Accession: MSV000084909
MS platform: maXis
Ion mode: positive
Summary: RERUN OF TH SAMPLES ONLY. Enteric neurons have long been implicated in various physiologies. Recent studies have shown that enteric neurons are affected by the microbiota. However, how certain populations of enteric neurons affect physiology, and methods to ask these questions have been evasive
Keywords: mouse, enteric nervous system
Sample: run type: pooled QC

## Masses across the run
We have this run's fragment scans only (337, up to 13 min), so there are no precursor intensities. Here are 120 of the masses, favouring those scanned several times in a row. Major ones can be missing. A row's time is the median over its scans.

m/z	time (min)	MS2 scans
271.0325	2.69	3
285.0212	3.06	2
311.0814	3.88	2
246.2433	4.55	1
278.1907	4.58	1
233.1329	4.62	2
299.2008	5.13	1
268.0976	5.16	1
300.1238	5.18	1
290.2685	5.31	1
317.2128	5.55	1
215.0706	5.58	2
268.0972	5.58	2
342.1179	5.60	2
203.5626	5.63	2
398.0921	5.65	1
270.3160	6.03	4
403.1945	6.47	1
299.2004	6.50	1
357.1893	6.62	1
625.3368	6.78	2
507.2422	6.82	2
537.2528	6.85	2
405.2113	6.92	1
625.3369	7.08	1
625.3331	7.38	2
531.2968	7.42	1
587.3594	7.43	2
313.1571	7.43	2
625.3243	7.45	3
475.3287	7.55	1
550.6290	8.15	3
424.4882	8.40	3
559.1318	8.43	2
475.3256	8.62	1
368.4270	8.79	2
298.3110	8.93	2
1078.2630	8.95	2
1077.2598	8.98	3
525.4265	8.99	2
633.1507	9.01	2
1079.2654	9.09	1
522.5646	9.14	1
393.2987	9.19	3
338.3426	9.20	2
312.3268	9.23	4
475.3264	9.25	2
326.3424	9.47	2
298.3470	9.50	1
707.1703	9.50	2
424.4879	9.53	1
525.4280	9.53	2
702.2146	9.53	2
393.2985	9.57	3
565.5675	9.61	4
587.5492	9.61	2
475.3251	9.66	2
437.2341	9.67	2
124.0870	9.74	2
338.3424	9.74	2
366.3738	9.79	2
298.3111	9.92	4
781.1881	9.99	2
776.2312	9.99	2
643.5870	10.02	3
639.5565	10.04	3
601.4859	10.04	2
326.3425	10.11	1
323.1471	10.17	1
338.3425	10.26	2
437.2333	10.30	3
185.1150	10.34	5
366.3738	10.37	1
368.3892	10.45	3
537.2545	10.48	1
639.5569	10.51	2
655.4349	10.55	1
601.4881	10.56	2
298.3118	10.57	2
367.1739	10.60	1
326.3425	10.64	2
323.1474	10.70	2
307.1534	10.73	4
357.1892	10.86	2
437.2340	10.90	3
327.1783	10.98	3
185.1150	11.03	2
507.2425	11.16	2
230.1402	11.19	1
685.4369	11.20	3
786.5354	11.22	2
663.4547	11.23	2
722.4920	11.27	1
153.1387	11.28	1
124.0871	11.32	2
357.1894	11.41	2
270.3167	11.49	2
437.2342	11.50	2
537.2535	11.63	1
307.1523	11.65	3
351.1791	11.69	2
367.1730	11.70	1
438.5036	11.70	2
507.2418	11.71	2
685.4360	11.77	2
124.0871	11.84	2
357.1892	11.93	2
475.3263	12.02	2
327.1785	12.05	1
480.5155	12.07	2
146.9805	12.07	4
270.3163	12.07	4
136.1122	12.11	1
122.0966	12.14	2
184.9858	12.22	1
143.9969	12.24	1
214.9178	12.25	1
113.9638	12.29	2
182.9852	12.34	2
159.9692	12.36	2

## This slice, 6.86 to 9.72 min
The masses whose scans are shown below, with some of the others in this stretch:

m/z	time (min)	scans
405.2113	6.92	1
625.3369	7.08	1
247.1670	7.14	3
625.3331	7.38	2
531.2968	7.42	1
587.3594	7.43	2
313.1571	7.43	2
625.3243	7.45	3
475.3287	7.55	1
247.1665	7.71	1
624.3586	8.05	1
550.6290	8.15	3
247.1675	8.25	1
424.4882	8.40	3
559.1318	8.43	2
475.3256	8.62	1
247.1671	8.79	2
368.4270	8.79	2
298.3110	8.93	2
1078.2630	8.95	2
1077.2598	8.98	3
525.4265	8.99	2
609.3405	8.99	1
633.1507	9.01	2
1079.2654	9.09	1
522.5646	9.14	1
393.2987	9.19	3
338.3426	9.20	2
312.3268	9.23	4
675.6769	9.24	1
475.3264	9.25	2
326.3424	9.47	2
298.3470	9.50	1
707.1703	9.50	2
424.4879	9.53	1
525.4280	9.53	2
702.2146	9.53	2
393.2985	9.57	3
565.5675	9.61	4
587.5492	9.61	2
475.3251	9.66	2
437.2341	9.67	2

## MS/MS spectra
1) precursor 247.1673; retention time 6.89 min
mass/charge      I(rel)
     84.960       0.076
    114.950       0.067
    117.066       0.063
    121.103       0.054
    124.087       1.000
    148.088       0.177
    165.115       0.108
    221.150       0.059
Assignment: Best ion formula, uncertain: C12H19N6+. The call may need more than this one scan. Confidence 0.75.
Peak formulas, by exact mass: m/z 221.150 C10H17N6+ (loss of C2H2); m/z 124.087 C6H10N3+ (loss of C6H9N3)

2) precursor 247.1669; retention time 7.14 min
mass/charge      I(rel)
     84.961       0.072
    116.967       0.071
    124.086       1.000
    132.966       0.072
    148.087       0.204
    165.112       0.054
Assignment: Best ion formula, uncertain: C12H19N6+. Confidence 0.74.
Peak formulas, by exact mass: m/z 148.087 C8H10N3+ (loss of C4H9N3); m/z 124.086 C6H10N3+ (loss of C6H9N3)

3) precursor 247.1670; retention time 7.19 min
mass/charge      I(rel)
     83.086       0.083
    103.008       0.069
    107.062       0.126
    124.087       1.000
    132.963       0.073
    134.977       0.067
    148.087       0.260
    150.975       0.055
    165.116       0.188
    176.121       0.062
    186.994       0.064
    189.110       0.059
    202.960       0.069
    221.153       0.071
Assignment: Best ion formula, uncertain: C12H19N6+. The call may need more than this one scan. Confidence 0.76.
Peak formulas, by exact mass: m/z 148.087 C8H10N3+ (loss of C4H9N3); m/z 124.087 C6H10N3+ (loss of C6H9N3); m/z 83.086 C6H11+ (loss of C6H8N6)

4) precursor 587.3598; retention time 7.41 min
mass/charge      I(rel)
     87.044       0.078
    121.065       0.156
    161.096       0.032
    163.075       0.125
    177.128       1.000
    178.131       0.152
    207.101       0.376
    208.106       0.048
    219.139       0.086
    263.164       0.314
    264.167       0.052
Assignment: C34H50O8, [M+H]+, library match (level 2). SMILES Cc1cc(CCC(=O)OCCOCCOCCOC(=O)CCc2cc(C)c(O)c(C(C)(C)C)c2)cc(C(C)(C)C)c1O.
Peak formulas, by exact mass: m/z 263.164 C16H23O3+ (*CCOC(=O)CCc1cc(C)c(O)c(C(C)(C)C)c1); m/z 219.139 C14H19O2+ (*C(=O)CCc1cc(C)c(O)c(C(C)(C)C)c1); m/z 207.101 C12H15O3+; m/z 177.128 C12H17O+ (*Cc1cc(C)c(O)c(C(C)(C)C)c1); m/z 163.075 C10H11O2+; m/z 121.065 C8H9O+; m/z 87.044 C4H7O2+

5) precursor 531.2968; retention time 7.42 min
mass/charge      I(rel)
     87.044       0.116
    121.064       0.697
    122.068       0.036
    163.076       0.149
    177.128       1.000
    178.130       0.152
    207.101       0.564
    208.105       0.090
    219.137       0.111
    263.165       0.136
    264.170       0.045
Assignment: [M+H]+ of C30H42O8; a weak lead is Cc1cc(CCC(=O)OCCOCCOCCOC(=O)CCc2cc(C)c(O)c(C(C)(C)C)c2)ccc1O or something close to it. Confidence 0.52. Class: Benzene and substituted derivatives.
Peak formulas, by exact mass: m/z 263.165 C16H23O3+; m/z 219.137 C14H19O2+; m/z 207.101 C12H15O3+; m/z 177.128 C12H17O+; m/z 163.076 C10H11O2+; m/z 121.064 C8H9O+; m/z 87.044 C4H7O2+
Structure candidates for C30H42O8 [M+H]+, most likely first: Cc1cc(CCC(=O)OCCOCCOCCOC(=O)CCc2cc(C)c(O)c(C(C)(C)C)c2)ccc1O 0.41; something else 0.59

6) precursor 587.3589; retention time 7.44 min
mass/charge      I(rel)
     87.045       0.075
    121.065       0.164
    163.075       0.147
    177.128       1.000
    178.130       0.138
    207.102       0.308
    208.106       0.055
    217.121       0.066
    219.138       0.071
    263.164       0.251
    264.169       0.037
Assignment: C34H50O8, [M+H]+, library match (level 2). SMILES C(Cc1cc(C)c(O)c(C(C)(C)C)c1)C(=O)OCCOCCOCCOC(=O)CCc1cc(C)c(O)c(C(C)(C)C)c1.
Peak formulas, by exact mass: m/z 263.164 C16H23O3+ (*CCOC(=O)CCc1cc(C)c(O)c(C(C)(C)C)c1); m/z 219.138 C14H19O2+ (*C(=O)CCc1cc(C)c(O)c(C(C)(C)C)c1); m/z 207.102 C12H15O3+; m/z 177.128 C12H17O+ (*Cc1cc(C)c(O)c(C(C)(C)C)c1); m/z 163.075 C10H11O2+; m/z 121.065 C8H9O+; m/z 87.045 C4H7O2+

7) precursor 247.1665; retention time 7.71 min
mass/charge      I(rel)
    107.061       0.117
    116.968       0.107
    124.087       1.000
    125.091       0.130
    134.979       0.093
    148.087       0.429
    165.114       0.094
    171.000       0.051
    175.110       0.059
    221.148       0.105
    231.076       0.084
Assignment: Best ion formula, uncertain: C12H19N6+. Confidence 0.74.
Peak formulas, by exact mass: m/z 165.114 C8H13N4+ (loss of C4H6N2); m/z 148.087 C8H10N3+ (loss of C4H9N3); m/z 124.087 C6H10N3+ (loss of C6H9N3); m/z 107.061 C6H7N2+ (loss of C6H12N4)

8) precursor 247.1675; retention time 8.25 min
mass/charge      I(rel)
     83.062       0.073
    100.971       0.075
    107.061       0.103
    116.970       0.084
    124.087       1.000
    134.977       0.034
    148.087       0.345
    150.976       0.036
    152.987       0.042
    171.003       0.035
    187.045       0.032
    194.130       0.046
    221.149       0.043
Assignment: Best ion formula, uncertain: C12H19N6+. This scan alone may not settle the call. Confidence 0.82.
Peak formulas, by exact mass: m/z 148.087 C8H10N3+ (loss of C4H9N3); m/z 124.087 C6H10N3+ (loss of C6H9N3)

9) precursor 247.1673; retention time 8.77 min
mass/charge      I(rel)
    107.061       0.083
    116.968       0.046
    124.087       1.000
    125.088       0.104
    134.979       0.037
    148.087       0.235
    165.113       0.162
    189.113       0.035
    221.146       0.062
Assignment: Best ion formula, uncertain: C12H19N6+. This scan alone may not settle the call. Confidence 0.79.
Peak formulas, by exact mass: m/z 165.113 C8H13N4+ (loss of C4H6N2); m/z 148.087 C8H10N3+ (loss of C4H9N3); m/z 124.087 C6H10N3+ (loss of C6H9N3); m/z 107.061 C6H7N2+ (loss of C6H12N4)

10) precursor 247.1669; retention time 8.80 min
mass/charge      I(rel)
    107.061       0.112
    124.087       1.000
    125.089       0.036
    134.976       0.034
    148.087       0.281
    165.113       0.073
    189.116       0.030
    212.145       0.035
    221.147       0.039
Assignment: Best ion formula, uncertain: C12H19N6+. Confidence 0.74.
Peak formulas, by exact mass: m/z 165.113 C8H13N4+ (loss of C4H6N2); m/z 148.087 C8H10N3+ (loss of C4H9N3); m/z 124.087 C6H10N3+ (loss of C6H9N3); m/z 107.061 C6H7N2+ (loss of C6H12N4)

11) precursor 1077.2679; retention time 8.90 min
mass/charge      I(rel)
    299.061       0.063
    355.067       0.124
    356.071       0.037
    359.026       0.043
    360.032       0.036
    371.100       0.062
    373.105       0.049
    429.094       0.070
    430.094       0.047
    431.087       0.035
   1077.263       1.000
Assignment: Reads as siloxane background ion. Confidence 0.95.

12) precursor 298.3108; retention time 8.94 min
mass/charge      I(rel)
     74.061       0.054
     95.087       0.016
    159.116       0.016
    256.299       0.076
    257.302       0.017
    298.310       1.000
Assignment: Ion formula C19H40NO+; adduct and structure open. This scan alone may not settle the call.

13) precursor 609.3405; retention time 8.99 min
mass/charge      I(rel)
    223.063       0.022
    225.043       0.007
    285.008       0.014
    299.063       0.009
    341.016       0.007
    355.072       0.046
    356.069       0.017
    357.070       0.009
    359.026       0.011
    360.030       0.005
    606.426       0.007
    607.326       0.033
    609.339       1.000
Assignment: Reads as siloxane background ion. Confidence 0.95.

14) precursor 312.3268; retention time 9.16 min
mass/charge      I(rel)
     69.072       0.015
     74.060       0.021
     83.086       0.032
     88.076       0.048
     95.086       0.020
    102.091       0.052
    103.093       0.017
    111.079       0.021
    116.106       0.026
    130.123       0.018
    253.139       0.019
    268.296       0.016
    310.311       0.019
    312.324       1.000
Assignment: Likely formula C20H41NO ([M+H]+, ion C20H42NO+). Confidence 0.89. Class: Fatty Acyls.
Peak formulas, by exact mass: m/z 312.324 precursor; m/z 130.123 C7H16NO+ (loss of C13H26); m/z 102.091 C5H12NO+; m/z 95.086 C7H11+; m/z 88.076 C4H10NO+; m/z 83.086 C6H11+; m/z 74.060 C3H8NO+
Structure candidates for C20H41NO [M+H]+, most likely first: Icosanamide, CCCCCCCCCCCCCCCCCCCC(N)=O 0.50; 3,7,11,15-tetramethylhexadecanamide, CC(C)CCCC(C)CCCC(C)CCCC(C)CC(N)=O 0.04; something else 0.46

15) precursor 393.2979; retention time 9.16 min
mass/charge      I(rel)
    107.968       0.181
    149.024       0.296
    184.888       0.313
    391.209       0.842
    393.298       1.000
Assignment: Best ion formula, uncertain: C22H42NaO4+. This scan alone may not settle the call.

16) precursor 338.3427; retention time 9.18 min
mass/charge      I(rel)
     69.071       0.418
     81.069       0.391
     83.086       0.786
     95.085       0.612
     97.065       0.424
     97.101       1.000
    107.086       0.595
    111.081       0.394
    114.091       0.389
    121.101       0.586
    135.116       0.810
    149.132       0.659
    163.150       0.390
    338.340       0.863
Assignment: Fragments with one fitting formula: 121.101 C9H13+, 114.091 C6H12NO+, 111.081 C7H11O+, 107.086 C8H11+, 97.101 C7H13+, 97.065 C6H9O+, 95.085 C7H11+.

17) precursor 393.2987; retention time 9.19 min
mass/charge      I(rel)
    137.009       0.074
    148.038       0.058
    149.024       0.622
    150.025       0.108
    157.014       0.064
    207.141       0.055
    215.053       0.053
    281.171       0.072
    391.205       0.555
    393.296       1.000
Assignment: Best ion formula, uncertain: C22H42NaO4+. This scan alone may not settle the call.

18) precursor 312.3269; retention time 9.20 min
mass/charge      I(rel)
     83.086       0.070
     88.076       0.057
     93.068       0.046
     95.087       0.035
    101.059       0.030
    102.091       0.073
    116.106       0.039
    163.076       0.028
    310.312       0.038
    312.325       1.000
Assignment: Likely formula C20H41NO ([M+H]+, ion C20H42NO+). Confidence 0.96.
Peak formulas, by exact mass: m/z 312.325 precursor; m/z 116.106 C6H14NO+ (loss of C14H28); m/z 102.091 C5H12NO+; m/z 95.087 C7H11+; m/z 88.076 C4H10NO+; m/z 83.086 C6H11+
Structure candidates for C20H41NO [M+H]+, most likely first: Icosanamide, CCCCCCCCCCCCCCCCCCCC(N)=O 0.39; something else 0.61

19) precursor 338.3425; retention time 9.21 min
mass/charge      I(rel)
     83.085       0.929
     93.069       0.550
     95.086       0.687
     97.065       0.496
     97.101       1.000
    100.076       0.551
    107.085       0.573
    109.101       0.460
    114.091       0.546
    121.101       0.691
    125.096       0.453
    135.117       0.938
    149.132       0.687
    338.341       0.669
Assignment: Ion formula C22H44NO+; adduct and structure open. Confidence 1.00. Class: Fatty Acyls.
Peak formulas, by exact mass: m/z 338.341 precursor; m/z 149.132 C11H17+; m/z 135.117 C10H15+; m/z 125.096 C8H13O+; m/z 121.101 C9H13+; m/z 114.091 C6H12NO+; m/z 109.101 C8H13+; m/z 107.085 C8H11+; m/z 100.076 C5H10NO+; m/z 97.101 C7H13+; m/z 97.065 C6H9O+; m/z 95.086 C7H11+; m/z 93.069 C7H9+; m/z 83.085 C6H11+

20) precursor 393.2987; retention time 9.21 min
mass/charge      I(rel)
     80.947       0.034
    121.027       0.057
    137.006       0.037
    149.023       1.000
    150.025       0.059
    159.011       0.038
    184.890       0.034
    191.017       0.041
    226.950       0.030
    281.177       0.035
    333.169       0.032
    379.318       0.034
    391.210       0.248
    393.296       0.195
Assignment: Best ion formula, uncertain: C22H42NaO4+. This scan alone may not settle the call.

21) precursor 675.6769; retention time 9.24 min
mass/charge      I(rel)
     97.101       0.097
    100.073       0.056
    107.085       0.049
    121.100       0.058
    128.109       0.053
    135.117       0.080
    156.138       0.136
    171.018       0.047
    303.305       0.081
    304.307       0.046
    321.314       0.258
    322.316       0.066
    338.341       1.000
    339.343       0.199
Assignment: Ion formula C44H87N2O2+; adduct and structure open. Confidence 0.99. Class: Fatty Acyls.
Peak formulas, by exact mass: m/z 338.341 C22H44NO+; m/z 303.305 C22H39+; m/z 156.138 C9H18NO+; m/z 135.117 C10H15+; m/z 107.085 C8H11+; m/z 97.101 C7H13+

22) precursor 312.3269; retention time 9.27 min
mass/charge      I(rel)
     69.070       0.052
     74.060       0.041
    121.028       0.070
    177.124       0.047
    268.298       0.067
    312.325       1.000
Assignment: Ion formula C20H42NO+; adduct and structure open. This scan alone may not settle the call.

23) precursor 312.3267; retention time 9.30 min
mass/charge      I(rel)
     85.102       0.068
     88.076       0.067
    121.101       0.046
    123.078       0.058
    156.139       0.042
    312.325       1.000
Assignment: Likely formula C20H41NO ([M+H]+, ion C20H42NO+). Confidence 0.72.
Peak formulas, by exact mass: m/z 312.325 precursor; m/z 156.139 C9H18NO+ (loss of C11H24); m/z 121.101 C9H13+; m/z 88.076 C4H10NO+; m/z 85.102 C6H13+
Structure candidates for C20H41NO [M+H]+, most likely first: 4-hexadecylmorpholine, CCCCCCCCCCCCCCCCN1CCOCC1 0.35; Icosanamide, CCCCCCCCCCCCCCCCCCCC(N)=O 0.08; something else 0.57

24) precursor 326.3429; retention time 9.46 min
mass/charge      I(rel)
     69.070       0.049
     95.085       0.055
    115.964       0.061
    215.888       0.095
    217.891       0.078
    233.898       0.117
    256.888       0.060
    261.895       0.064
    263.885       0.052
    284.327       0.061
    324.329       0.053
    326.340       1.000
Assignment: Best ion formula, uncertain: C21H44NO+. This scan alone may not settle the call.

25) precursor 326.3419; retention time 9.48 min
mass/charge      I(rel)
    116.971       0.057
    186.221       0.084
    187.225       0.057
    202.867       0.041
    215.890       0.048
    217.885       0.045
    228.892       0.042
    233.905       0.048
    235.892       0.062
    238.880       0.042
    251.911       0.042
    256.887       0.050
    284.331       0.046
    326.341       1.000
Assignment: Best ion formula, uncertain: C21H44NO+. This scan alone may not settle the call.

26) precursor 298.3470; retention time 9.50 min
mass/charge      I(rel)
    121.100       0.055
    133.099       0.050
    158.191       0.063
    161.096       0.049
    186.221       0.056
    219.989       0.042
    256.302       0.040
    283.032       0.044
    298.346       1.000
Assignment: Best ion formula, uncertain: C20H44N+.

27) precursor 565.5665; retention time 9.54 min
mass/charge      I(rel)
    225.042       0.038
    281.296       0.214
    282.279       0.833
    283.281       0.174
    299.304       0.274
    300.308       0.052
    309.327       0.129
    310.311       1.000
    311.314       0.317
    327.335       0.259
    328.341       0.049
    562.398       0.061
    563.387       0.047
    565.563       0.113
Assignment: Best ion formula, uncertain: C36H73N2O2+. The call may need more than this one scan. Confidence 0.78.
Peak formulas, by exact mass: m/z 565.563 precursor; m/z 310.311 C20H40NO+; m/z 309.327 C20H41N2+; m/z 282.279 C18H36NO+; m/z 281.296 C18H37N2+
Structure candidates for C36H72N2O2 [M+H]+, most likely first: N-[2-(hexadecanoylamino)ethyl]octadecanamide, CCCCCCCCCCCCCCCCCC(=O)NCCNC(=O)CCCCCCCCCCCCCCC 0.11; CCCCCCCCCCCCCCCC(=O)NCCN(CC)C(=O)CCCCCCCCCCCCCCC (in silico) 0.05; something else 0.84

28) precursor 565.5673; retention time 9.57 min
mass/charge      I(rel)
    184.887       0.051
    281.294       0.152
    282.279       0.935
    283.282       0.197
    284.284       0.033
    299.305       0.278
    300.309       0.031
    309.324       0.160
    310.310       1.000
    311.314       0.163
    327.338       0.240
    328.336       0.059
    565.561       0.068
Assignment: Likely N-[2-(hexadecanoylamino)ethyl]octadecanamide, CCCCCCCCCCCCCCCCCC(=O)NCCNC(=O)CCCCCCCCCCCCCCC or a close isomer (C36H72N2O2, [M+H]+). Confidence 0.73. Class: Fatty Acyls.
Peak formulas, by exact mass: m/z 565.561 precursor; m/z 327.338 C20H43N2O+; m/z 310.310 C20H40NO+; m/z 299.305 C18H39N2O+; m/z 282.279 C18H36NO+

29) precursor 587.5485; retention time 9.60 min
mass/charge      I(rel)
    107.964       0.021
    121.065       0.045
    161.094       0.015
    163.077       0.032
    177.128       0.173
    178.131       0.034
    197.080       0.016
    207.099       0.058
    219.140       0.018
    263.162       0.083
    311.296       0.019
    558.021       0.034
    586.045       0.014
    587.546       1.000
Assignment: Elutes with scan 28, and together they fit one molecule, C36H72N2O2, as [M+H]+ there and [M+Na]+ here. The ion is then C36H72N2NaO2+.

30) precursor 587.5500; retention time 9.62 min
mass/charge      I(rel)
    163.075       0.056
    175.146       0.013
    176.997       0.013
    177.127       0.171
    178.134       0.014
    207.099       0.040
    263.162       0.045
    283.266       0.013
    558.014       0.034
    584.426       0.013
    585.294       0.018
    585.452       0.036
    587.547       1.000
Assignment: Elutes with scan 28, and together they fit one molecule, C36H72N2O2, as [M+H]+ there and [M+Na]+ here. That would make the ion C36H72N2NaO2+.

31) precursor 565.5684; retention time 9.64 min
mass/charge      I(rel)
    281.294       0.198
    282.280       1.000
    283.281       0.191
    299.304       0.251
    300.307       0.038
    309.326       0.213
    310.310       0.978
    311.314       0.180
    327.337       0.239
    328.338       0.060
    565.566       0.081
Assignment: Likely N-[2-(hexadecanoylamino)ethyl]octadecanamide, CCCCCCCCCCCCCCCCCC(=O)NCCNC(=O)CCCCCCCCCCCCCCC or a close isomer (C36H72N2O2, [M+H]+). Confidence 0.73. Class: Fatty Acyls.
Peak formulas, by exact mass: m/z 565.566 precursor; m/z 327.337 C20H43N2O+; m/z 310.310 C20H40NO+; m/z 282.280 C18H36NO+

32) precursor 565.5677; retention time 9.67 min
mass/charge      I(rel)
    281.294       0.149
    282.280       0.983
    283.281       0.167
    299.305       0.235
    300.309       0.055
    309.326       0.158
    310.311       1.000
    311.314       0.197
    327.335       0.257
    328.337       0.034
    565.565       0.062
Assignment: Likely N-[2-(hexadecanoylamino)ethyl]octadecanamide, CCCCCCCCCCCCCCCCCC(=O)NCCNC(=O)CCCCCCCCCCCCCCC or a close isomer (C36H72N2O2, [M+H]+). Confidence 0.73. Class: Fatty Acyls.
Peak formulas, by exact mass: m/z 565.565 precursor; m/z 310.311 C20H40NO+; m/z 309.326 C20H41N2+; m/z 299.305 C18H39N2O+; m/z 282.280 C18H36NO+; m/z 281.294 C18H37N2+

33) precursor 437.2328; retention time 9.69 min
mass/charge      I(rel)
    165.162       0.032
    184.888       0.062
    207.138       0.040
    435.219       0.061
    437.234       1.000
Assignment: Best ion formula, uncertain: C27H33O5+.

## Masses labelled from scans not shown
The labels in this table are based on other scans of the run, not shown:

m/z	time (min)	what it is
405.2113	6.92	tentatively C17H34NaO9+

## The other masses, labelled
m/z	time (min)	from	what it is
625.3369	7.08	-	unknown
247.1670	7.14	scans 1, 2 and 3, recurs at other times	tentatively C12H19N6+ (perhaps background, or a peak's tail)
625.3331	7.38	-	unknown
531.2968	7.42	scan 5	tentatively Cc1cc(CCC(=O)OCCOCCOCCOC(=O)CCc2cc(C)c(O)c(C(C)(C)C)c2)ccc1O or an isomer, C30H42O8 [M+H]+, usually a lab contaminant
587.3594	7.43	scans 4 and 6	putatively Cc1cc(CCC(=O)OCCOCCOCCOC(=O)CCc2cc(C)c(O)c(C(C)(C)C)c2)cc(C(C)(C)C)c1O, C34H50O8 [M+H]+, usually a lab contaminant
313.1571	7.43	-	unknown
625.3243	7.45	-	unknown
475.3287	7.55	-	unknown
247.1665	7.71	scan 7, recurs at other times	tentatively C12H19N6+ (perhaps background, or a peak's tail)
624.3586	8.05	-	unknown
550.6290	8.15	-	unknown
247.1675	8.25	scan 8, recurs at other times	tentatively C12H19N6+ (perhaps background, or a peak's tail)
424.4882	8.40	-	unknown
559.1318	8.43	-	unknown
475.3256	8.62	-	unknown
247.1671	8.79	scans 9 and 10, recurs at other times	tentatively C12H19N6+ (perhaps background, or a peak's tail)
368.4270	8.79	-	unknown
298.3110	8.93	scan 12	probably C19H40NO+
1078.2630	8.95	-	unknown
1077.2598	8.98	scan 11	probably a siloxane background ion
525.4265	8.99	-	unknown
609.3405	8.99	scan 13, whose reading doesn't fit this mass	unknown
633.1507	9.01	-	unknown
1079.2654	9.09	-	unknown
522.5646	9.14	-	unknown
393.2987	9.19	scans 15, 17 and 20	tentatively C22H42NaO4+
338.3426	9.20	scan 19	C22H44NO+
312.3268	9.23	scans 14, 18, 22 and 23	probably C20H41NO [M+H]+
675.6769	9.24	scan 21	C44H87N2O2+
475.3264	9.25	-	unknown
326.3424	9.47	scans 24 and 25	tentatively C21H44NO+
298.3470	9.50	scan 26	tentatively C20H44N+
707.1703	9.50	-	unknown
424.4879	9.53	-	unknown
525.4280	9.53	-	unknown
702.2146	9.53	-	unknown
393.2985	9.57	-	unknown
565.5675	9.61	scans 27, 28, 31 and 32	likely N-[2-(hexadecanoylamino)ethyl]octadecanamide or an isomer, C36H72N2O2 [M+H]+, usually a lab contaminant
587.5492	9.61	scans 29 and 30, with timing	probably [M+Na]+ of the molecule that gives 565.5675 (likely N-[2-(hexadecanoylamino)ethyl]octadecanamide or an isomer), usually a lab contaminant
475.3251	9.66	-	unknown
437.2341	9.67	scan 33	tentatively C27H33O5+

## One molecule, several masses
- At 9.61 min, 2 masses probably come from one molecule, likely N-[2-(hexadecanoylamino)ethyl]octadecanamide or an isomer (C36H72N2O2), usually a lab contaminant: 565.5675 [M+H]+ and 587.5492 [M+Na]+.